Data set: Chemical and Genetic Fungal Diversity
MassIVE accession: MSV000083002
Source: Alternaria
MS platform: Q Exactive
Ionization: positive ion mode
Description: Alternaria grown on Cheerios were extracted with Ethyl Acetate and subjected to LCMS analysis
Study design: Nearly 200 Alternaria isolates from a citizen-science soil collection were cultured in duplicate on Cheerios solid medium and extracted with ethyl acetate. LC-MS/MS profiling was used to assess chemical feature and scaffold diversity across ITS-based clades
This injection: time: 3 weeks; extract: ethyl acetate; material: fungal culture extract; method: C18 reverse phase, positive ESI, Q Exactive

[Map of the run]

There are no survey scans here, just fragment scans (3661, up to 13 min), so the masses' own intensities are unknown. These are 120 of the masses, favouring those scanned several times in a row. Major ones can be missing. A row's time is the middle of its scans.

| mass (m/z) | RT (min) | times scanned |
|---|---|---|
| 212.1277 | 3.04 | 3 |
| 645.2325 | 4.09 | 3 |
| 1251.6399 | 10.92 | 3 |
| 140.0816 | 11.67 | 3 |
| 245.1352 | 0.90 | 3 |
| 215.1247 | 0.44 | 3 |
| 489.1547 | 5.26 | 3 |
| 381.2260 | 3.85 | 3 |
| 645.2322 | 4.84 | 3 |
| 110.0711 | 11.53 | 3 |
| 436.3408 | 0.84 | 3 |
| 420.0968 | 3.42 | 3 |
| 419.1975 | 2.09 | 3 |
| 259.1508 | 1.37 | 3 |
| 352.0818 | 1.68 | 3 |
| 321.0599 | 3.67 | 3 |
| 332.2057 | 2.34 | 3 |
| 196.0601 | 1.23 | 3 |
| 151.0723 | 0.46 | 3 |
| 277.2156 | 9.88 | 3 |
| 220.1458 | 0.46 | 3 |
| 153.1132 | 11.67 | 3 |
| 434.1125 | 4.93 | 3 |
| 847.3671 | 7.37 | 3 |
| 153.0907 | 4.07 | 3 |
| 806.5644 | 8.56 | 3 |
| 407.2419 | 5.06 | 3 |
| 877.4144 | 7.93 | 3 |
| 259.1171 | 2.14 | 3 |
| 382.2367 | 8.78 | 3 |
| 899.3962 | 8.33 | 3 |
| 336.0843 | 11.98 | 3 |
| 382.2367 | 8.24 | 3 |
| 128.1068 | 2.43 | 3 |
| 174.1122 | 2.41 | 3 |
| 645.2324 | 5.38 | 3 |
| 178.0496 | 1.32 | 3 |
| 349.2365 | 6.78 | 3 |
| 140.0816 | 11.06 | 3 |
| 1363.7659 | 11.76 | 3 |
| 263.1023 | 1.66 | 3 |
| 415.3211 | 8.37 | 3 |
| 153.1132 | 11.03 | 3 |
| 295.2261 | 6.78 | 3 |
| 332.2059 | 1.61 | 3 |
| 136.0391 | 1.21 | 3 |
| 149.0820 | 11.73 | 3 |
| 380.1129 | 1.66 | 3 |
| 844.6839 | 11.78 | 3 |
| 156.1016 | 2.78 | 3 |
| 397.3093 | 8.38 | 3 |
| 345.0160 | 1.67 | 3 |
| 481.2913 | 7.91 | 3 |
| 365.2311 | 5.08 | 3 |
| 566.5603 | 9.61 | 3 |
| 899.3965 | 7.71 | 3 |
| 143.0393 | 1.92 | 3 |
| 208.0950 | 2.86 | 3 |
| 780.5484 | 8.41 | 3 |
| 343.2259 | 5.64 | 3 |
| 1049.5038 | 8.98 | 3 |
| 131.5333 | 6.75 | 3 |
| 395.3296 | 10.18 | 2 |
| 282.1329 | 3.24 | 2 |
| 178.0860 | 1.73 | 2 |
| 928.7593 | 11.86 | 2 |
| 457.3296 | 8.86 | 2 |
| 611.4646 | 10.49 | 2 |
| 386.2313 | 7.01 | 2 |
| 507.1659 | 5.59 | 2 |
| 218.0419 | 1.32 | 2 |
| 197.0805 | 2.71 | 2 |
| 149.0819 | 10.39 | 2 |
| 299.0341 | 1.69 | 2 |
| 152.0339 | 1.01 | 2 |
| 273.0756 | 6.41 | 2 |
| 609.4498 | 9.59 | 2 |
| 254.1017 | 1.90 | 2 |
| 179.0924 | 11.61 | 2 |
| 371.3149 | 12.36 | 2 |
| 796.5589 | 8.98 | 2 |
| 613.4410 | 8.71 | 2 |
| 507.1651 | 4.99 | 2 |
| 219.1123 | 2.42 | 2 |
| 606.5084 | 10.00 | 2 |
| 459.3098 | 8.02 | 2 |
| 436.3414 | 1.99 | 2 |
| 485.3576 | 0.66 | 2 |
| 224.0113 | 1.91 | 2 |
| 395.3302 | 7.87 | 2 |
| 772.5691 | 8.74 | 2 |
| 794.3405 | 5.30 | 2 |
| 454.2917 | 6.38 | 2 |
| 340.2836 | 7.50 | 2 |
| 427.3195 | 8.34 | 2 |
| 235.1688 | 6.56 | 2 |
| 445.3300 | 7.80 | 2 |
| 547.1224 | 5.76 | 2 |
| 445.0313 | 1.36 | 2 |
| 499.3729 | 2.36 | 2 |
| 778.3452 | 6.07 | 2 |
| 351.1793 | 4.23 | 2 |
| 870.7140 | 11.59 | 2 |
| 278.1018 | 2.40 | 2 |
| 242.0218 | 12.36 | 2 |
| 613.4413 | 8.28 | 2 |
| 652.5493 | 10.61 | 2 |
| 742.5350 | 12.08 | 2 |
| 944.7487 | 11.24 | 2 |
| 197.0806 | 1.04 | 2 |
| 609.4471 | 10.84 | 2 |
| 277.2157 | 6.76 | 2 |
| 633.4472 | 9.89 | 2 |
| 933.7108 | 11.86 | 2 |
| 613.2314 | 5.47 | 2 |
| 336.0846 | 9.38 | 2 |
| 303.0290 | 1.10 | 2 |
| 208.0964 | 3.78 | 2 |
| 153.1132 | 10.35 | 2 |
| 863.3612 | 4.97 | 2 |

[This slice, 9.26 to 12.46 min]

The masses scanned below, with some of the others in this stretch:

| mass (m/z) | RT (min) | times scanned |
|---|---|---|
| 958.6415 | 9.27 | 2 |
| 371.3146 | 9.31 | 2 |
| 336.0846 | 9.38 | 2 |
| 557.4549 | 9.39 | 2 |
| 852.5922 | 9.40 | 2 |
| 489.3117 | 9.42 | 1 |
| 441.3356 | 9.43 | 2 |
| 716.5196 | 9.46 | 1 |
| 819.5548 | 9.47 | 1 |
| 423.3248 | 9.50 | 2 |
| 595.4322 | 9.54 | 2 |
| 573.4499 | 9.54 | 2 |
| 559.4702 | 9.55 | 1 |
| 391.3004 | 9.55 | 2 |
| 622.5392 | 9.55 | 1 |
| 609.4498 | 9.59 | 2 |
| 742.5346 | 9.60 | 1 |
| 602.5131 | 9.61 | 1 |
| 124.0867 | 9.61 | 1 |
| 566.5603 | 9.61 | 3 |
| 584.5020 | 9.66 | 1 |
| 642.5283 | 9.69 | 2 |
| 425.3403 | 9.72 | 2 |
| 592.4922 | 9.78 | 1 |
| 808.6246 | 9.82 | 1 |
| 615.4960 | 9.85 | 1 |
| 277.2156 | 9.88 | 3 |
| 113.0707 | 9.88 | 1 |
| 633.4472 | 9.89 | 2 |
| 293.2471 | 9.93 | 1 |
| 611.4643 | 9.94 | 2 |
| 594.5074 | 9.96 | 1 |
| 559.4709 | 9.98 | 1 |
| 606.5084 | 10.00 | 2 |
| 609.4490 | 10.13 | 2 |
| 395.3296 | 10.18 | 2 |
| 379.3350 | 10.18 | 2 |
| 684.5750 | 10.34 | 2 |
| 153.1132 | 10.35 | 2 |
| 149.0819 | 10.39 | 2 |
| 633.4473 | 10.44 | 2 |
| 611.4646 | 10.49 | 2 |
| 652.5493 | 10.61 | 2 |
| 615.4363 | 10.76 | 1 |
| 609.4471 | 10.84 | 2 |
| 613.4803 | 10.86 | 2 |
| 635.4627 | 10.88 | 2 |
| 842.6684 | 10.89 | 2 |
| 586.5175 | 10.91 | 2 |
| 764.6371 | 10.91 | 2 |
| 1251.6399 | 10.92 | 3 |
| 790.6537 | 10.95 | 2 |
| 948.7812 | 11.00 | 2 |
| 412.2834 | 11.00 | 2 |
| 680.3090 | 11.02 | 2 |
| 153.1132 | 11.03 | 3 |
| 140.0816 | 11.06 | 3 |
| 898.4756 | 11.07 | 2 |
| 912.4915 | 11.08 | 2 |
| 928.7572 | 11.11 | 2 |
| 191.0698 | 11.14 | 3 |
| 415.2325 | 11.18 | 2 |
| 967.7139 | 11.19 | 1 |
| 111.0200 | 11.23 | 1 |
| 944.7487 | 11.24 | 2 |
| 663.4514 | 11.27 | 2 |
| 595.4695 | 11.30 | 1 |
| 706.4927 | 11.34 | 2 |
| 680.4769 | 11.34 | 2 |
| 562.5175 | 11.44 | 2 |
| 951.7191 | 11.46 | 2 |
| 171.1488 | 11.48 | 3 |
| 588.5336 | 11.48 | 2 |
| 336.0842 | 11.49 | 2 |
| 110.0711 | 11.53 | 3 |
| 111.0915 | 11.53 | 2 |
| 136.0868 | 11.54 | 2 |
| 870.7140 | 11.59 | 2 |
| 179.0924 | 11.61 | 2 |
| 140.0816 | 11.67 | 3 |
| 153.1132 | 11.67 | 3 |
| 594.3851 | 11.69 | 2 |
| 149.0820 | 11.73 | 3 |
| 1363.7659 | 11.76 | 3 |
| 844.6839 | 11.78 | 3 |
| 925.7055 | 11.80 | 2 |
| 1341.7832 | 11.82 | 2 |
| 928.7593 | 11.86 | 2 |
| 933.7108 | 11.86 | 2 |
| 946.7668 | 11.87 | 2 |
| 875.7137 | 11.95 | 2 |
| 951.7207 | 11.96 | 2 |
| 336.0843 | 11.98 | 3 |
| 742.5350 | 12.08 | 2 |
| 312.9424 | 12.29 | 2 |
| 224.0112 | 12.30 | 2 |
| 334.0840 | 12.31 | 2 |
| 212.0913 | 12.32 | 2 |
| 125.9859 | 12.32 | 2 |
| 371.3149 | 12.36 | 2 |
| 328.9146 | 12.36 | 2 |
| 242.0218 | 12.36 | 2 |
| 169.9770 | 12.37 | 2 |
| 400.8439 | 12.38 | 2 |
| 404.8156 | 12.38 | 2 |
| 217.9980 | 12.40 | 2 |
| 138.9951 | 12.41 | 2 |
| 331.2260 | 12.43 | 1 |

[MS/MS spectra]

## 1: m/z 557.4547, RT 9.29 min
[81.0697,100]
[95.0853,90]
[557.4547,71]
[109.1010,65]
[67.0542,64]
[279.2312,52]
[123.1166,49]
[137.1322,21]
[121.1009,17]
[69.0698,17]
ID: Composition C36H61O4+; not identified further. Class: Fatty Acyls.
Fragment ions: 557.4547: C36H61O4+ (precursor); 279.2312: C18H31O2+; 137.1322: C10H17+; 123.1166: C9H15+; 121.1009: C9H13+; 109.1010: C8H13+; 95.0853: C7H11+; 81.0697: C6H9+; 69.0698: C5H9+; 67.0542: C5H7+

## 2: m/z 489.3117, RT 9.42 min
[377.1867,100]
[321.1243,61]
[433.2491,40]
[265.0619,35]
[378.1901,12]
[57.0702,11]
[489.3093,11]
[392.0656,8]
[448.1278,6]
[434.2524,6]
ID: C29H46O4P+; most likely C29H45O4P as [M+H]+. No structure assigned.
Fragment ions: 489.3093: C29H46O4P+ (precursor); 433.2491: C25H38O4P+; 377.1867: C21H30O4P+; 321.1243: C17H22O4P+; 265.0619: C13H14O4P+; 57.0702: C4H9+

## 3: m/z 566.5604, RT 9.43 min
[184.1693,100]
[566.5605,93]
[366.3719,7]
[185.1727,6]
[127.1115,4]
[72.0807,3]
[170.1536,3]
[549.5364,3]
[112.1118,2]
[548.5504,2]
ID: C35H72N3O2+; most likely C35H71N3O2 as [M+H]+. No structure assigned.
Fragment ions: 566.5605: C35H72N3O2+ (precursor); 366.3719: C24H48NO+; 184.1693: C11H22NO+; 127.1115: C8H15O+
Ranked candidates for C35H71N3O2 [M+H]+: CCCCCCCCCCCCCCCCCCCC(=O)NCCCCNCCCNC(=O)CCCCCCC (in silico) (0.14); something else (0.86)

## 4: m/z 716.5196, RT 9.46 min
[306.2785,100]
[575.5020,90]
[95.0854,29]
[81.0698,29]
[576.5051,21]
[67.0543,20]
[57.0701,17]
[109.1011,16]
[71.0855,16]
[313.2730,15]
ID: phosphatidylethanolamine; PE 34:2; C39H74NO8P; [M+H]+. Only the total of carbons and double bonds is known.
Fragment ions: 575.5020: C37H67O4+; 313.2730: C19H37O3+; 306.2785: C20H36NO+; 109.1011: C8H13+; 95.0854: C7H11+; 81.0698: C6H9+; 71.0855: C5H11+; 67.0543: C5H7+; 57.0701: C4H9+

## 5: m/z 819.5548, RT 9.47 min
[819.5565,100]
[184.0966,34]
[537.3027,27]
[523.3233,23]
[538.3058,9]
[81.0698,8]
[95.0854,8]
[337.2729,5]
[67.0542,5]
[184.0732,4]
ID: Fragments with one fitting formula: 95.0854 C7H11+, 81.0698 C6H9+, 67.0542 C5H7+.

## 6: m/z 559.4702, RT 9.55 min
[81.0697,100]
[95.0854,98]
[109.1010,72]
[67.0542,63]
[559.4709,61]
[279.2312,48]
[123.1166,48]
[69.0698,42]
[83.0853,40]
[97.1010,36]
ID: Tentative composition C36H63O4+.
Fragment ions: 559.4709: C36H63O4+ (precursor); 279.2312: C18H31O2+; 123.1166: C9H15+; 109.1010: C8H13+; 97.1010: C7H13+; 95.0854: C7H11+; 83.0853: C6H11+; 81.0697: C6H9+; 69.0698: C5H9+; 67.0542: C5H7+

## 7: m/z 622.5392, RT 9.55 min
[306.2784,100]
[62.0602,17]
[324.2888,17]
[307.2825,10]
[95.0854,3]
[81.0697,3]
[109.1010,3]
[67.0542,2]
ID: Composition C38H72NO5+; not identified further. Class: Fatty Acyls.
Fragment ions: 324.2888: C20H38NO2+; 306.2784: C20H36NO+; 62.0602: C2H8NO+

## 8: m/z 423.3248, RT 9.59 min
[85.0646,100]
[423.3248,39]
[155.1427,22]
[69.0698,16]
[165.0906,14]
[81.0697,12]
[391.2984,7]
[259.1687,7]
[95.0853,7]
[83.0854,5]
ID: Tentative composition C29H43O2+.
Fragment ions: 423.3248: C29H43O2+ (precursor); 391.2984: C28H39O+; 259.1687: C17H23O2+; 165.0906: C10H13O2+; 155.1427: C10H19O+; 95.0853: C7H11+; 85.0646: C5H9O+; 83.0854: C6H11+; 81.0697: C6H9+; 69.0698: C5H9+

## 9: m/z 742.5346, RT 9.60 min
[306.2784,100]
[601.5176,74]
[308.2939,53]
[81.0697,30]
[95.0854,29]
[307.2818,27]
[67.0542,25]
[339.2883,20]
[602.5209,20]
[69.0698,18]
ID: phosphatidylethanolamine; PE 36:3; C41H76NO8P; [M+H]+.
Fragment ions: 601.5176: C39H69O4+; 339.2883: C21H39O3+; 308.2939: C20H38NO+; 306.2784: C20H36NO+; 95.0854: C7H11+; 81.0697: C6H9+; 69.0698: C5H9+; 67.0542: C5H7+

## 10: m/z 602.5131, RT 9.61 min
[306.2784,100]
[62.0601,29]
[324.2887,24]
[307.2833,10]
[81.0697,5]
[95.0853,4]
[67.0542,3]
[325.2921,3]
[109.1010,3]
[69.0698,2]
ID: Tentative composition C38H68NO4+.
Fragment ions: 324.2887: C20H38NO2+; 306.2784: C20H36NO+; 95.0853: C7H11+; 81.0697: C6H9+; 62.0601: C2H8NO+

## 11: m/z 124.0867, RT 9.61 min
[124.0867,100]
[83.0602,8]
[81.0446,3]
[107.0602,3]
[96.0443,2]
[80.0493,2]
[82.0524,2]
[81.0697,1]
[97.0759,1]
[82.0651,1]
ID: Composition C6H10N3+; not identified further. Class: Diazines.
Fragment ions: 124.0867: C6H10N3+ (precursor); 107.0602: C6H7N2+; 97.0759: C5H9N2+; 83.0602: C4H7N2+; 82.0651: C5H8N+; 81.0446: C4H5N2+; 80.0493: C5H6N+

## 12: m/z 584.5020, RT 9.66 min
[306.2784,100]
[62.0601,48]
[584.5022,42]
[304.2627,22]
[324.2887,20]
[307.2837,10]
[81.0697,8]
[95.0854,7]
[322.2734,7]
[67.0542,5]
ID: C38H66NO3+; most likely C38H65NO3 as [M+H]+. No structure assigned.
Fragment ions: 584.5022: C38H66NO3+ (precursor); 324.2887: C20H38NO2+; 322.2734: C20H36NO2+; 306.2784: C20H36NO+; 304.2627: C20H34NO+; 95.0854: C7H11+; 81.0697: C6H9+; 67.0542: C5H7+; 62.0601: C2H8NO+
Ranked candidates for C38H65NO3 [M+H]+: CCC=CCC=CCC=CCCCCCCCC(=O)OCCNC(=O)CCCCCCCC=CCC=CCCCCC (in silico) (0.10); CCC=CCC=CCC=CCCCCCCCC(=O)N(CCO)C(=O)CCCCCCCC=CCC=CCCCCC (in silico) (0.05); something else (0.85)

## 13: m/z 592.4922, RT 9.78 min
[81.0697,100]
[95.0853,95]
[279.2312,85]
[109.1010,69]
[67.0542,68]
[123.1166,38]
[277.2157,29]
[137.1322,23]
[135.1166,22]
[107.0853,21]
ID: C36H66NO5+; most likely C36H62O5 as [M+NH4]+. No structure assigned.
Fragment ions: 279.2312: C18H31O2+; 277.2157: C18H29O2+; 137.1322: C10H17+; 135.1166: C10H15+; 123.1166: C9H15+; 109.1010: C8H13+; 107.0853: C8H11+; 95.0853: C7H11+; 81.0697: C6H9+; 67.0542: C5H7+

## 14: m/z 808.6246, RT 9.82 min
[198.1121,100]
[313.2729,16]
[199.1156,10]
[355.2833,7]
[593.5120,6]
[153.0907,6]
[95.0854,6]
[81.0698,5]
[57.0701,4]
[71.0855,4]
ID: Fragments with one fitting formula: 95.0854 C7H11+, 81.0698 C6H9+.

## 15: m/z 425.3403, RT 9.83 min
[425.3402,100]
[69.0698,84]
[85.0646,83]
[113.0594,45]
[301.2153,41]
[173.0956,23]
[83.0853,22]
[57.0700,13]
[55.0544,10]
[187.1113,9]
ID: C29H45O2+; most likely C29H44O2 as [M+H]+. No structure assigned. Class: Steroids and steroid derivatives.
Fragment ions: 425.3402: C29H45O2+ (precursor); 301.2153: C20H29O2+; 187.1113: C13H15O+; 173.0956: C12H13O+; 113.0594: C6H9O2+; 85.0646: C5H9O+; 83.0853: C6H11+; 69.0698: C5H9+; 57.0700: C4H9+; 55.0544: C4H7+

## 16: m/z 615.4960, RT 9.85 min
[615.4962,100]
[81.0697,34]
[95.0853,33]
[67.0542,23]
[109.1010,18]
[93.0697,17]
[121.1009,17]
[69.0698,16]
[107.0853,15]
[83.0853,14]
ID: Composition C39H67O5+; not identified further. Class: Glycerolipids.
Fragment ions: 615.4962: C39H67O5+ (precursor); 121.1009: C9H13+; 109.1010: C8H13+; 107.0853: C8H11+; 95.0853: C7H11+; 93.0697: C7H9+; 83.0853: C6H11+; 81.0697: C6H9+; 69.0698: C5H9+; 67.0542: C5H7+

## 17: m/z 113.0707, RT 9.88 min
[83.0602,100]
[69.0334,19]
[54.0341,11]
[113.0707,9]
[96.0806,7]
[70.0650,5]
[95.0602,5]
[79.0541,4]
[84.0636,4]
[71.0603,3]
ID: Composition C5H9N2O+; not identified further.
Fragment ions: 113.0707: C5H9N2O+ (precursor); 95.0602: C5H7N2+; 83.0602: C4H7N2+; 70.0650: C4H8N+; 69.0334: C4H5O+; 54.0341: C3H4N+
Ranked candidates for C5H8N2O [M+H]+: 2H-pyrimidin-1-ylmethanol, OCN1C=CC=NC1 (0.24); N#CCCN1COC1 (in silico) (0.03); something else (0.73)

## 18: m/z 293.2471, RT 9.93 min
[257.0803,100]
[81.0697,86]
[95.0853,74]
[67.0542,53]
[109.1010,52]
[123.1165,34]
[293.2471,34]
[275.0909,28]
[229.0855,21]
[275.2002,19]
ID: Composition C19H33O2+; not identified further.
Fragment ions: 293.2471: C19H33O2+ (precursor); 123.1165: C9H15+; 109.1010: C8H13+; 95.0853: C7H11+; 81.0697: C6H9+; 67.0542: C5H7+

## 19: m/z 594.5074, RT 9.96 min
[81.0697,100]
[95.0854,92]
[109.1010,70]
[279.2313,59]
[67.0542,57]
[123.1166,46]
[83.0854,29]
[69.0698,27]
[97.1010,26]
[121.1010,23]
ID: Tentative composition C36H68NO5+.
Fragment ions: 279.2313: C18H31O2+; 123.1166: C9H15+; 121.1010: C9H13+; 109.1010: C8H13+; 97.1010: C7H13+; 95.0854: C7H11+; 83.0854: C6H11+; 81.0697: C6H9+; 69.0698: C5H9+; 67.0542: C5H7+

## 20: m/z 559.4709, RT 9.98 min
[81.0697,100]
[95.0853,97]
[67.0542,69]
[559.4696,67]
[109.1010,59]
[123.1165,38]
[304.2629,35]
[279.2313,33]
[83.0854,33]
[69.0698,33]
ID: Tentative composition C36H63O4+.
Fragment ions: 559.4696: C36H63O4+ (precursor); 279.2313: C18H31O2+; 123.1165: C9H15+; 109.1010: C8H13+; 95.0853: C7H11+; 83.0854: C6H11+; 81.0697: C6H9+; 69.0698: C5H9+; 67.0542: C5H7+

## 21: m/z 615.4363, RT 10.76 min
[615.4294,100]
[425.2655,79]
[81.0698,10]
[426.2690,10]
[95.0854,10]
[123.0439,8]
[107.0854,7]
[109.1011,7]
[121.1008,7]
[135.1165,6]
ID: Fragments with one fitting formula: 135.1165 C10H15+, 123.0439 C7H7O2+, 121.1008 C9H13+, 109.1011 C8H13+, 107.0854 C8H11+, 95.0854 C7H11+, 81.0698 C6H9+.

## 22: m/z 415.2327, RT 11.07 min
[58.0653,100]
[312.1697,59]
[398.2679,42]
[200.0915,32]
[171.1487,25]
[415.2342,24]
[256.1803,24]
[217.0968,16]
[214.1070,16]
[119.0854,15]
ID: Likely Tentoxin, CC(C)CC1NC(=O)C(C)N(C)C(=O)CNC(=O)C(=Cc2ccccc2)N(C)C1=O or a close isomer (C22H30N4O4, [M+H]+). Class: Carboxylic acids and derivatives.
Fragment ions: 415.2342: C22H31N4O4+ (precursor); 312.1697: C18H22N3O2+; 256.1803: C16H22N3+; 217.0968: C12H13N2O2+; 214.1070: C10H16NO4+; 200.0915: C9H14NO4+; 171.1487: C9H19N2O+; 119.0854: C9H11+; 58.0653: C3H8N+

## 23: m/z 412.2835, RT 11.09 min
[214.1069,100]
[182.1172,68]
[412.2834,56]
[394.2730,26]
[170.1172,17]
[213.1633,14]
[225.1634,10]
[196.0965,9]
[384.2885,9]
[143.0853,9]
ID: Composition C26H38NO3+; not identified further. Class: Prenol lipids.
Fragment ions: 412.2834: C26H38NO3+ (precursor); 394.2730: C26H36NO2+; 384.2885: C25H38NO2+; 225.1634: C17H21+; 213.1633: C16H21+; 196.0965: C10H14NO3+; 182.1172: C10H16NO2+; 170.1172: C9H16NO2+; 143.0853: C11H11+

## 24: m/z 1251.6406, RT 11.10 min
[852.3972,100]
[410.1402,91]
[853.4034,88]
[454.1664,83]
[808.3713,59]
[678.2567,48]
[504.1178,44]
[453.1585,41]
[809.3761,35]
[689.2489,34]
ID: Not annotated.

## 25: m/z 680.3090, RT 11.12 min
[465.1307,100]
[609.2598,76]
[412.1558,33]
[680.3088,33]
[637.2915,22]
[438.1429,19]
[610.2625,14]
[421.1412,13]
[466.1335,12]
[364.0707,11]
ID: Not annotated.

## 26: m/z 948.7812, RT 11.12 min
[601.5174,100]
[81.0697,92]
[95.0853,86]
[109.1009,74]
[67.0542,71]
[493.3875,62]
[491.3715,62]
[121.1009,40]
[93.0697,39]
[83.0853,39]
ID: Tentative composition C57H106NO9+.
Fragment ions: 601.5174: C39H69O4+; 493.3875: C30H53O5+; 491.3715: C30H51O5+; 121.1009: C9H13+; 109.1009: C8H13+; 95.0853: C7H11+; 93.0697: C7H9+; 83.0853: C6H11+; 81.0697: C6H9+; 67.0542: C5H7+

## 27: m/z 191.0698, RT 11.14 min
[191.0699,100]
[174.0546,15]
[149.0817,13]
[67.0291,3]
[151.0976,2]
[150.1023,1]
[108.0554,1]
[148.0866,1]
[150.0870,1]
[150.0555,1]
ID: Fragments with one fitting formula: 67.0291 C3H3N2+.

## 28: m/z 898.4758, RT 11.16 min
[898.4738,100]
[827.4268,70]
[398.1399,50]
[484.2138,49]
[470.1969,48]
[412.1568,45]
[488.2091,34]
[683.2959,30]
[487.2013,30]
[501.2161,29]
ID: Unknown.

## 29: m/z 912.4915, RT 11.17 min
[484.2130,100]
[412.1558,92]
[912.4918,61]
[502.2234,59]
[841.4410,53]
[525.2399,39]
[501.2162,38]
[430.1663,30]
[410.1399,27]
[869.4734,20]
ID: Unknown.

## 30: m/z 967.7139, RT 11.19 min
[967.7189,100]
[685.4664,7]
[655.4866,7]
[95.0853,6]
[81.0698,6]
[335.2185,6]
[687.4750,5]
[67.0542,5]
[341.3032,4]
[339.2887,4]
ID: Fragments with one fitting formula: 95.0853 C7H11+, 81.0698 C6H9+, 67.0542 C5H7+.

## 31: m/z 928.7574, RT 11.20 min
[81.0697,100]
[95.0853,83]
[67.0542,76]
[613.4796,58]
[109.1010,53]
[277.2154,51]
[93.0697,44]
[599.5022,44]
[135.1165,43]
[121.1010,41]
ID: Tentative composition C57H102NO8+.
Fragment ions: 613.4796: C39H65O5+; 599.5022: C39H67O4+; 277.2154: C18H29O2+; 135.1165: C10H15+; 121.1010: C9H13+; 109.1010: C8H13+; 95.0853: C7H11+; 93.0697: C7H9+; 81.0697: C6H9+; 67.0542: C5H7+

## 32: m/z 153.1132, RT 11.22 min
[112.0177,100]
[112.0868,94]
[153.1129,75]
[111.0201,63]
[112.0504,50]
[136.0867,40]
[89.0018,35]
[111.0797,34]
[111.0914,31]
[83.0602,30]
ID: Composition C7H13N4+; not identified further.

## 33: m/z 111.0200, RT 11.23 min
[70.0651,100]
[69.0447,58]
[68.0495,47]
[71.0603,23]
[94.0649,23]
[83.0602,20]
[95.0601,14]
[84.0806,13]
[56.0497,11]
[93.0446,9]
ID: Unknown.

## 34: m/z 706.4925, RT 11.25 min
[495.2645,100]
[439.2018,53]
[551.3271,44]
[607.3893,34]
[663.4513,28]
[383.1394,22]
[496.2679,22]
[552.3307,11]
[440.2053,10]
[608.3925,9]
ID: Candidate ion formulas, none certain: C46H64N3O3+ 0.33.

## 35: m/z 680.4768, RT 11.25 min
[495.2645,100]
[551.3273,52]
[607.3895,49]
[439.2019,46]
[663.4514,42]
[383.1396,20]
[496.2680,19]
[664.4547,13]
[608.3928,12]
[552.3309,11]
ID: [M+NH4]+ of C42H63O4P, probably Tris(2,4-di-tert-butylphenyl)phosphate, CC(C)(C)c1ccc(OP(=O)(Oc2ccc(C(C)(C)C)cc2C(C)(C)C)Oc2ccc(C(C)(C)C)cc2C(C)(C)C)c(C(C)(C)C)c1. Class: Organic phosphoric acids and derivatives.
Fragment ions: 663.4514: C42H64O4P+; 607.3895: C38H56O4P+; 551.3273: C34H48O4P+; 495.2645: C30H40O4P+; 439.2019: C26H32O4P+; 383.1396: C22H24O4P+
Ranked candidates for C42H63O4P [M+NH4]+: Tris(2,4-di-tert-butylphenyl)phosphate, CC(C)(C)c1ccc(OP(=O)(Oc2ccc(C(C)(C)C)cc2C(C)(C)C)Oc2ccc(C(C)(C)C)cc2C(C)(C)C)c(C(C)(C)C)c1 (0.86); something else (0.14)

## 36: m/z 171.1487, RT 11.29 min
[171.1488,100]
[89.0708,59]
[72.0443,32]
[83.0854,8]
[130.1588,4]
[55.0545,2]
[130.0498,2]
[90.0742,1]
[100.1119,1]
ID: [M+H]+ of C9H18N2O; best candidate, uncertain: 3-Cyclohexyl-1,1-dimethylurea, CN(C)C(=O)NC1CCCCC1.
Fragment ions: 171.1488: C9H19N2O+ (precursor); 89.0708: C3H9N2O+; 83.0854: C6H11+; 72.0443: C3H6NO+
Ranked candidates for C9H18N2O [M+H]+: 3-Cyclohexyl-1,1-dimethylurea, CN(C)C(=O)NC1CCCCC1 (0.53); something else (0.47)

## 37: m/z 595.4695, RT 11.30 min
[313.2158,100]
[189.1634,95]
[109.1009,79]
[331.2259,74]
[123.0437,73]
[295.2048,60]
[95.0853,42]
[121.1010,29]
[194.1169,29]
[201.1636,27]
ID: Tentative composition C39H63O4+.
Fragment ions: 331.2259: C21H31O3+; 313.2158: C21H29O2+; 295.2048: C21H27O+; 201.1636: C15H21+; 189.1634: C14H21+; 123.0437: C7H7O2+; 121.1010: C9H13+; 109.1009: C8H13+; 95.0853: C7H11+

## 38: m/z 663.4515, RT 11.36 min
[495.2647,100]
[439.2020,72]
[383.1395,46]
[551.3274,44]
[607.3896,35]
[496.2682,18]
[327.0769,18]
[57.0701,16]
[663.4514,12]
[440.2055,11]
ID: Comes out with scan 35, and the two masses fit one molecule, C42H63O4P, as [M+NH4]+ there and [M+H]+ here. [M+H]+ of Tris(2,4-di-tert-butylphenyl)phosphate (C42H63O4P); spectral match. c1(C(C)(C)C)ccc(OP(=O)(Oc2ccc(C(C)(C)C)cc2C(C)(C)C)Oc2ccc(C(C)(C)C)cc2C(C)(C)C)c(C(C)(C)C)c1.
Fragment ions: 663.4514: C42H64O4P+ (precursor); 607.3896: C38H56O4P+; 551.3274: C34H48O4P+; 495.2647: C30H40O4P+; 439.2020: C26H32O4P+; 383.1395: C22H24O4P+; 327.0769: C18H16O4P+

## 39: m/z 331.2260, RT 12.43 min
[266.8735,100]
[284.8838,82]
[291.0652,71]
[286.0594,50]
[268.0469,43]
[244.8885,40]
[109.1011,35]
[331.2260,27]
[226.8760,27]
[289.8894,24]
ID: C21H31O3+; most likely C21H30O3 as [M+H]+. No structure assigned. Much of the strong signal is not assigned to this ion.

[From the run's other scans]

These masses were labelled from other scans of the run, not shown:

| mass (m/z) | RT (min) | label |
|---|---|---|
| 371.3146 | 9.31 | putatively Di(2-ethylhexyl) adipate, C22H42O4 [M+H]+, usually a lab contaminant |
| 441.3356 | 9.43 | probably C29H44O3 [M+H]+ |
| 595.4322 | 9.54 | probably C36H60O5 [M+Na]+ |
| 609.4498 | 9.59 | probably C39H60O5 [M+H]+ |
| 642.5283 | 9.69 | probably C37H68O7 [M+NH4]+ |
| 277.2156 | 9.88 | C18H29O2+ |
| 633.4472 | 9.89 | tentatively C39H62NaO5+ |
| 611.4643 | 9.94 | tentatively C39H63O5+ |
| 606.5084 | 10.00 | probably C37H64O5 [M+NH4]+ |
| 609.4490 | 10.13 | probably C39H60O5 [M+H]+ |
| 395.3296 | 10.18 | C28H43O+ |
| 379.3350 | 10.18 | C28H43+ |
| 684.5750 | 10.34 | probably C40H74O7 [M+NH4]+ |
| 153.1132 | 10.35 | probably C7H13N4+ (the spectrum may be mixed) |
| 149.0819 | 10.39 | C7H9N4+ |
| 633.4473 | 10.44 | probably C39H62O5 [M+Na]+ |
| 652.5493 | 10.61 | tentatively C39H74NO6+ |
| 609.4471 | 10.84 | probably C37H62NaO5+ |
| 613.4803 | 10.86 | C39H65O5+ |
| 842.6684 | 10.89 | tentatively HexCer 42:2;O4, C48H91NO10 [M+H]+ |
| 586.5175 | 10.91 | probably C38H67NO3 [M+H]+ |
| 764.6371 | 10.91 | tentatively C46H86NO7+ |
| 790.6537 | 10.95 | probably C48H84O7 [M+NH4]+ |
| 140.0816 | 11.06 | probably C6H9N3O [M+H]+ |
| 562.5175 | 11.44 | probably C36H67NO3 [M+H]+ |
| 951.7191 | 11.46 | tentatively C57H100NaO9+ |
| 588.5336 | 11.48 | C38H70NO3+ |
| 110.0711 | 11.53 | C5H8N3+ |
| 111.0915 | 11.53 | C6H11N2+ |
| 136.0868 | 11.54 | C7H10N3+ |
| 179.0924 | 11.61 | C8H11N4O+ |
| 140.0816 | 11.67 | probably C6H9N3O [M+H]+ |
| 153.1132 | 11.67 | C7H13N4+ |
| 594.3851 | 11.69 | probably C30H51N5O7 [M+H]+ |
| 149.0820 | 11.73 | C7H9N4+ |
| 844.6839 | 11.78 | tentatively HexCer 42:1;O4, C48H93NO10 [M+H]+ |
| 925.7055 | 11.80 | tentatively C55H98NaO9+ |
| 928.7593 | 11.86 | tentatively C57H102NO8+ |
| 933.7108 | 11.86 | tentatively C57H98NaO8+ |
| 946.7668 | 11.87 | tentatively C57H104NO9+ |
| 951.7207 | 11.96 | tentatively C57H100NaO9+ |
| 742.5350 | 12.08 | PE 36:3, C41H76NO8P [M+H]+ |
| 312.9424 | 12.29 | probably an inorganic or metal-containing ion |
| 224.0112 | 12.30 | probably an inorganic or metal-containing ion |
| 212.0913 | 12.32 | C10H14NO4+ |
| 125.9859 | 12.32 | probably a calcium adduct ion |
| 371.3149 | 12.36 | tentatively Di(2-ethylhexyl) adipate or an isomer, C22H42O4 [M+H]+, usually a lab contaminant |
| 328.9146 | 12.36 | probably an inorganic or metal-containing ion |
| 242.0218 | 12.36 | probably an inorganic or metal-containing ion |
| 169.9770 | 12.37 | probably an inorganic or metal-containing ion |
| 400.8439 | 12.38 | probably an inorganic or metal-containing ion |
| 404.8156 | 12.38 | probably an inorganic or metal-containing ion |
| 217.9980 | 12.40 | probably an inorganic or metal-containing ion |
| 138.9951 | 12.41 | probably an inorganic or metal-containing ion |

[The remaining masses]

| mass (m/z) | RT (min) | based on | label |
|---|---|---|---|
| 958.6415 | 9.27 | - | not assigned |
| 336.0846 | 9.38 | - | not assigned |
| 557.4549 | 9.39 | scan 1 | C36H61O4+ |
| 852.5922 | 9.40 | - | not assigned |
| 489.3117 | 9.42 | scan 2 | probably C29H45O4P [M+H]+ |
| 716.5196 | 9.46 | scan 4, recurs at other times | PE 34:2, C39H74NO8P [M+H]+ (perhaps background, or a peak's tail) |
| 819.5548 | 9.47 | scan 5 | not assigned |
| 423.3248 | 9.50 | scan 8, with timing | probably [M+H-H2O]+ of the molecule that gives 441.3356 (C29H44O3) |
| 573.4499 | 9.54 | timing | probably [M+H]+ of the molecule that gives 595.4322 (C36H60O5) |
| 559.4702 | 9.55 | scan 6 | tentatively C36H63O4+ |
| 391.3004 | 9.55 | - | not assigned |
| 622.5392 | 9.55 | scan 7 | C38H72NO5+ |
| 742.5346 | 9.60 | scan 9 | PE 36:3, C41H76NO8P [M+H]+ |
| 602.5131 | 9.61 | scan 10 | tentatively C38H68NO4+ |
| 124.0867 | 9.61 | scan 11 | C6H10N3+ |
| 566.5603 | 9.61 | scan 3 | probably C35H71N3O2 [M+H]+ |
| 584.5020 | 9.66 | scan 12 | probably C38H65NO3 [M+H]+ |
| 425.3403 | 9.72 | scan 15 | probably C29H44O2 [M+H]+ |
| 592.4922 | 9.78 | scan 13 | probably C36H62O5 [M+NH4]+ |
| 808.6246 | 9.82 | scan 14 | not assigned |
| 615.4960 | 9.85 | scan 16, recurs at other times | C39H67O5+ (perhaps background, or a peak's tail) |
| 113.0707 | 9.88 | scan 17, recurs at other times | C5H9N2O+ (perhaps background, or a peak's tail) |
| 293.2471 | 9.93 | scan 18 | C19H33O2+ |
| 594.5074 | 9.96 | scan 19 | tentatively C36H68NO5+ |
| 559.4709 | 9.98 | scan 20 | tentatively C36H63O4+ |
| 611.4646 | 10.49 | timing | probably [M+H]+ of the molecule that gives 633.4473 (C39H62O5) |
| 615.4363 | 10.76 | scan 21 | not assigned |
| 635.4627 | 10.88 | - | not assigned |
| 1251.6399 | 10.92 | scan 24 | not assigned |
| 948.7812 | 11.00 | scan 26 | tentatively C57H106NO9+ |
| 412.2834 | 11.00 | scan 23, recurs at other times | C26H38NO3+ (perhaps background, or a peak's tail) |
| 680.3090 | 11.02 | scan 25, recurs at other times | not assigned (perhaps background, or a peak's tail) |
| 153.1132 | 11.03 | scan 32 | probably C7H13N4+ |
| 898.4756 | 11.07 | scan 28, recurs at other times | not assigned (perhaps background, or a peak's tail) |
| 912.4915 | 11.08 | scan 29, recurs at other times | not assigned (perhaps background, or a peak's tail) |
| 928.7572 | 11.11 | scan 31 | tentatively C57H102NO8+ |
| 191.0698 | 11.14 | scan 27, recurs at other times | not assigned (perhaps background, or a peak's tail) |
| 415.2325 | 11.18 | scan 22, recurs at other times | likely Tentoxin or an isomer, C22H30N4O4 [M+H]+ (perhaps background, or a peak's tail) |
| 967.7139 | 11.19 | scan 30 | not assigned |
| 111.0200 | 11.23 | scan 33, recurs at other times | not assigned (perhaps background, or a peak's tail) |
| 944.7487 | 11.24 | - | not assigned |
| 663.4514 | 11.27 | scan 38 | putatively Tris(2,4-di-tert-butylphenyl)phosphate, C42H63O4P [M+H]+, usually a lab contaminant |
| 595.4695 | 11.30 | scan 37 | tentatively C39H63O4+ |
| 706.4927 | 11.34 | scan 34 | not assigned |
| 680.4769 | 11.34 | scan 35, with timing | probably [M+NH4]+ of the molecule that gives 663.4514 (putatively Tris(2,4-di-tert-butylphenyl)phosphate), usually a lab contaminant |
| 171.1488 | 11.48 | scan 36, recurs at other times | tentatively 3-Cyclohexyl-1,1-dimethylurea, C9H18N2O [M+H]+ (perhaps background, or a peak's tail) |
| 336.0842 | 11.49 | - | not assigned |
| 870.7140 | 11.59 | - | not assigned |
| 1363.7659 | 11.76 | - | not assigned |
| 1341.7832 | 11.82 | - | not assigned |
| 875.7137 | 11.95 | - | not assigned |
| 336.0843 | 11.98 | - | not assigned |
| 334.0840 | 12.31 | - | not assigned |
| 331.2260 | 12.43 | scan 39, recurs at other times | probably C21H30O3 [M+H]+ (the spectrum may be mixed) (perhaps background, or a peak's tail) |

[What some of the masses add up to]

- At 9.43 min, 2 masses probably come from one molecule, C29H44O3: 441.3356 [M+H]+ and 423.3248 [M+H-H2O]+.
- At 9.54 min, 2 masses probably come from one molecule, C36H60O5: 595.4322 [M+Na]+ and 573.4499 [M+H]+.
- At 10.44 min, 2 masses probably come from one molecule, C39H62O5: 633.4473 [M+Na]+ and 611.4646 [M+H]+.
- At 11.27 min, 2 masses probably come from one molecule, putatively Tris(2,4-di-tert-butylphenyl)phosphate (C42H63O4P), usually a lab contaminant: 663.4514 [M+H]+ and 680.4769 [M+NH4]+.